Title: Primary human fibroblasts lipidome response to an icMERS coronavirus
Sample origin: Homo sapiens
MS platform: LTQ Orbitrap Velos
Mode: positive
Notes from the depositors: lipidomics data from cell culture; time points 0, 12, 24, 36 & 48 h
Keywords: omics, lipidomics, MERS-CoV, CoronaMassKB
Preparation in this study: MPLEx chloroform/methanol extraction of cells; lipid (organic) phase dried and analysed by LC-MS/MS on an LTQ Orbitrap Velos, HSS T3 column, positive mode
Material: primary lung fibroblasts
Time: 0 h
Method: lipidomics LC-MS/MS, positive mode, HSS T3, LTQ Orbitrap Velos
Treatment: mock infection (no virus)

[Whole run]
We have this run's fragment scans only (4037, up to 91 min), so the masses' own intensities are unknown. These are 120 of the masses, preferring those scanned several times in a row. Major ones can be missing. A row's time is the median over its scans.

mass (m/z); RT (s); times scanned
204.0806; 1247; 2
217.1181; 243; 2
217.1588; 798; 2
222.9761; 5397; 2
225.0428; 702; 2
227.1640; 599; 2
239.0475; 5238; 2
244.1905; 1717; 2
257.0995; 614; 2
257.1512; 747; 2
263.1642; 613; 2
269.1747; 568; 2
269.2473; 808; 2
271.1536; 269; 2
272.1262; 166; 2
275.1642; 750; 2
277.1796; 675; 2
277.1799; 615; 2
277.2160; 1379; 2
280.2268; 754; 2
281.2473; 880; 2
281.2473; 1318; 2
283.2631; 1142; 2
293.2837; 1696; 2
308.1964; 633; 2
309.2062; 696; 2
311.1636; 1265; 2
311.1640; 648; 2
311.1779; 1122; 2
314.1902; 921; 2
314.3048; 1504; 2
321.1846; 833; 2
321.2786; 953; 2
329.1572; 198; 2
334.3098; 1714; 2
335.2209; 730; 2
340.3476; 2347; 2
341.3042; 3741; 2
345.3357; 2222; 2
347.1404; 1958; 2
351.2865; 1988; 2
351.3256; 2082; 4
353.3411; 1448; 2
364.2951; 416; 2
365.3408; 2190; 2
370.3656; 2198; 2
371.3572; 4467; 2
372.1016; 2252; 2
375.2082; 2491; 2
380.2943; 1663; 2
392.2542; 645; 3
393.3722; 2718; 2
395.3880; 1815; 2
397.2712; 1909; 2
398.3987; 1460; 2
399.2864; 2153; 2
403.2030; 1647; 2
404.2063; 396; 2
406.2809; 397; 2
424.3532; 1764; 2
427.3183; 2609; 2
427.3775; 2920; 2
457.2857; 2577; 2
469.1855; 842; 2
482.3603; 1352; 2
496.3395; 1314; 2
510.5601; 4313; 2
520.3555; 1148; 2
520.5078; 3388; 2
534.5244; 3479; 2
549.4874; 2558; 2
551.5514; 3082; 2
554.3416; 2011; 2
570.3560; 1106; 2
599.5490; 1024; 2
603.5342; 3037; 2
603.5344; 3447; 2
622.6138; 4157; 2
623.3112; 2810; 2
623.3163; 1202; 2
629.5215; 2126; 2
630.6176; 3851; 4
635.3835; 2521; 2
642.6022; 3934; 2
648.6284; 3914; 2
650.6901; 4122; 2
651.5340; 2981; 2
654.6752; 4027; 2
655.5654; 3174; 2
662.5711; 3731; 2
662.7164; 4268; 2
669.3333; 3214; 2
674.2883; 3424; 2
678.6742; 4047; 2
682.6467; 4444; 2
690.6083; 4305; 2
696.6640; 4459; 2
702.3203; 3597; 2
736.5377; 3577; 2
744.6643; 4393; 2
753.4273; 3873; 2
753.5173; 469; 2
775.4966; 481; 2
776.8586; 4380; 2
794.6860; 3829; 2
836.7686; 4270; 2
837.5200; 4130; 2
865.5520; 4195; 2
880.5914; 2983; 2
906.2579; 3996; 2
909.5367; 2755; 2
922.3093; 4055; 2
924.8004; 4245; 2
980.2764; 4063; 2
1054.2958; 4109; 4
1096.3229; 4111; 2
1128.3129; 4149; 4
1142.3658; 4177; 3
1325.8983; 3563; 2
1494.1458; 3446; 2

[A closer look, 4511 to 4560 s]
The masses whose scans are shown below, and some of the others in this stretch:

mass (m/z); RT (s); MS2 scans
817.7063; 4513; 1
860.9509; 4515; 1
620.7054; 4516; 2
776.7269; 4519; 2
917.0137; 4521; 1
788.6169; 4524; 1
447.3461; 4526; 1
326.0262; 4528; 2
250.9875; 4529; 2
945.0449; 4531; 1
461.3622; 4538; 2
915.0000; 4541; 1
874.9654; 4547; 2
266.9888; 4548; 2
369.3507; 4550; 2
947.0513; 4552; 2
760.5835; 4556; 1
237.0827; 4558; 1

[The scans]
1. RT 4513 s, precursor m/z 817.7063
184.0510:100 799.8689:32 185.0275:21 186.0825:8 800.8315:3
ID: A weak lead: SM 42:1;O2, C47H95N2O6P, [M+H]+. What was isolated is the M+2 isotope of that ion. (p = 0.63)

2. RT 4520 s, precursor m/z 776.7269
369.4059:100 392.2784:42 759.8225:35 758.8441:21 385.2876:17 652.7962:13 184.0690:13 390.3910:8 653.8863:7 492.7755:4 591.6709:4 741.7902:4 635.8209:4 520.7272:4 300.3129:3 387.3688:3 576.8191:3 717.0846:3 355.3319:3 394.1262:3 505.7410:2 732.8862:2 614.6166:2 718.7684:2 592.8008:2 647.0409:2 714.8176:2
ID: Ion formula probably C53H94NO2+. A better scan would help confirm this.

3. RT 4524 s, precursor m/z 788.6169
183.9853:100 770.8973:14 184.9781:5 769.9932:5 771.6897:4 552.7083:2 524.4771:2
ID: Ion formula probably C44H87NO8P+. Some main peaks are unassigned, so the spectrum may be mixed.

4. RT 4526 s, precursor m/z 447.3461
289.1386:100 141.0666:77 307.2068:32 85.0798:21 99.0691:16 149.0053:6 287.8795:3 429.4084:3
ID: Ion formula probably C28H47O4+. A better scan would help confirm this. Some main peaks are unassigned, so the spectrum may be mixed.

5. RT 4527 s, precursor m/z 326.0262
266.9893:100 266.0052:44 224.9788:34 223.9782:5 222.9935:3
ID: Mass differences fit C2H4O2 to 266.0052. Ranked ion formulas (unconfirmed): C12H12N3O4S2+ 0.88. The first would be C12H11N3O4S2 as [M+H]+. Assuming C12H12N3O4S2+: assigned product ions: 266.9893 C10H7N2O3S2+, 266.0052 C10H8N3O2S2+.

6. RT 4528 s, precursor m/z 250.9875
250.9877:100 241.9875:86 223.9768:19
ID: Likely inorganic or metal-containing ion. (p = 0.80)

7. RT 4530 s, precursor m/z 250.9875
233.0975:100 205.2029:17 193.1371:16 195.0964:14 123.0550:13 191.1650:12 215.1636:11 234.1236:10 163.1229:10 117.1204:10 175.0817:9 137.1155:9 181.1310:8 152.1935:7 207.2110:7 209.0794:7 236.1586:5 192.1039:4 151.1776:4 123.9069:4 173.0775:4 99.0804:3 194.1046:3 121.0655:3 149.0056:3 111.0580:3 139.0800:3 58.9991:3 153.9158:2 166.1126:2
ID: Likely inorganic or metal-containing ion. A better scan would help confirm this. (p = 0.78)

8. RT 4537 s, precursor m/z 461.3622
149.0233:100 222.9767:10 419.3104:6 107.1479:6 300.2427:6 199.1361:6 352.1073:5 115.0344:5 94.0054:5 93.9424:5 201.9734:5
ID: Ion formula probably C29H49O4+. (p = 0.68).
Chance of each structure for C29H48O4 [M+H]+: 1-O-decyl 2-O-undecyl benzene-1,2-dicarboxylate, CCCCCCCCCCCOC(=O)c1ccccc1C(=O)OCCCCCCCCCC, p=0.20; 1-O-decyl 2-O-(9-methyldecyl) benzene-1,2-dicarboxylate, CCCCCCCCCCOC(=O)c1ccccc1C(=O)OCCCCCCCCC(C)C, p=0.06; 2-O-(8-methylnonyl) 1-O-undecyl benzene-1,2-dicarboxylate, CCCCCCCCCCCOC(=O)c1ccccc1C(=O)OCCCCCCCC(C)C, p=0.04; CCCCCCCCCCCCCCOC(=O)c1ccccc1C(=O)OC(C)CCC(C)C, p=0.04; 1-O-hexadecyl 2-O-(3-methylbutyl) benzene-1,2-dicarboxylate, CCCCCCCCCCCCCCCCOC(=O)c1ccccc1C(=O)OCCC(C)C, p=0.04; none of these, p=0.62

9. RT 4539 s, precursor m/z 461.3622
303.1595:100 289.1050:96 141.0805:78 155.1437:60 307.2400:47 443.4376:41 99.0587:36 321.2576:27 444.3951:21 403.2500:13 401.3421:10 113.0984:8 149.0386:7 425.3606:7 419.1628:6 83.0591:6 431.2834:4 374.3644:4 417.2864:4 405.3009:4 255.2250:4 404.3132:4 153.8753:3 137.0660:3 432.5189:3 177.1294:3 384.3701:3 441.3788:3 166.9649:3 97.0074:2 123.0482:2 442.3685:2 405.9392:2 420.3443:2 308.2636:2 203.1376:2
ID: The ion is C29H49O4+. A better scan would help confirm this. Some main peaks are unassigned, so the spectrum may be mixed.

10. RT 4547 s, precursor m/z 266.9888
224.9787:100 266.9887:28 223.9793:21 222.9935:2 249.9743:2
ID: Likely inorganic or metal-containing ion. (p = 0.80)

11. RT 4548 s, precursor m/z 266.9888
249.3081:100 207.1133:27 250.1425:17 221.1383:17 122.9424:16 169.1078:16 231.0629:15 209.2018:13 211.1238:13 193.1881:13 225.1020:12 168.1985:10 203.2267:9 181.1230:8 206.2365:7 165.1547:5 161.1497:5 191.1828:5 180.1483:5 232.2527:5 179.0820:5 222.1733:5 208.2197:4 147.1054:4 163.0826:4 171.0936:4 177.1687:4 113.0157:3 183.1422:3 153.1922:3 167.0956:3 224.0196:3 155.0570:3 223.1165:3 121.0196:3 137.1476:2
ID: Likely inorganic or metal-containing ion. A better scan would help confirm this. (p = 0.78)

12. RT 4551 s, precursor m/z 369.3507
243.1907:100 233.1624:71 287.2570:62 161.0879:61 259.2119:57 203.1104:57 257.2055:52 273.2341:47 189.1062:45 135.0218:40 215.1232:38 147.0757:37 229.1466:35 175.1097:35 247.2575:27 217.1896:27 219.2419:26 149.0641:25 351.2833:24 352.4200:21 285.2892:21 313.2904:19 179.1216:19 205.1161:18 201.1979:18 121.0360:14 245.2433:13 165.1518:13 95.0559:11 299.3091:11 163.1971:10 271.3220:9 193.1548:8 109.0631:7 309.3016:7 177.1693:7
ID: The ion is C27H45+. A better scan would help confirm this. Some main peaks are unassigned, so the spectrum may be mixed.

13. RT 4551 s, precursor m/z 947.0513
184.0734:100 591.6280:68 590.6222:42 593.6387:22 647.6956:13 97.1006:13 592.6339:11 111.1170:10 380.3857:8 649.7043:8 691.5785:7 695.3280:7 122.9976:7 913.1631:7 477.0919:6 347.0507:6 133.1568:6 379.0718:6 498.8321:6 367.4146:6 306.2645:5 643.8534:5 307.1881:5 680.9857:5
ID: Fragments with one fitting formula: 111.1170 C8H15+, 97.1006 C7H13+.

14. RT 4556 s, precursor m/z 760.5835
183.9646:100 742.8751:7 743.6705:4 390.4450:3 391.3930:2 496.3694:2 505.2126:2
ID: Likely the lipid PC 34:1 (C42H82NO8P, [M+H]+). (p = 0.77)

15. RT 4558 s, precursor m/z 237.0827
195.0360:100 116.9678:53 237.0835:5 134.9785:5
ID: Likely inorganic or metal-containing ion. (p = 0.93)

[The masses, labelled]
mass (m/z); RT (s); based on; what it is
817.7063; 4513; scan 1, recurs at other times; perhaps an isotope peak of C47H96N2O6P+ (perhaps background, or a peak's tail)
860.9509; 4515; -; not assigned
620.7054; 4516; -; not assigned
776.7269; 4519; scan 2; tentatively C53H94NO2+
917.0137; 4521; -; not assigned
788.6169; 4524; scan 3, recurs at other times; tentatively C44H87NO8P+ (the spectrum may be mixed) (perhaps background, or a peak's tail)
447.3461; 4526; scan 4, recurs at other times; tentatively C28H47O4+ (the spectrum may be mixed) (perhaps background, or a peak's tail)
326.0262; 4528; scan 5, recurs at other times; not assigned (perhaps background, or a peak's tail)
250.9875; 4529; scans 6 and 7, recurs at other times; probably an inorganic or metal-containing ion (perhaps background, or a peak's tail)
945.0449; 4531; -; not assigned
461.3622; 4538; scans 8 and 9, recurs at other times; tentatively C29H49O4+ (perhaps background, or a peak's tail)
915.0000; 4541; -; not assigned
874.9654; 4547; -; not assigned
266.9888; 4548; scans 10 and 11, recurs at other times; probably an inorganic or metal-containing ion (perhaps background, or a peak's tail)
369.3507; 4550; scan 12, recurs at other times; probably C27H45+ (the spectrum may be mixed) (perhaps background, or a peak's tail)
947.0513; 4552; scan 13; not assigned
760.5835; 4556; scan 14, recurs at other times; likely PC 34:1, C42H82NO8P [M+H]+ (perhaps background, or a peak's tail)
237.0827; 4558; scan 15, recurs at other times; probably an inorganic or metal-containing ion (perhaps background, or a peak's tail)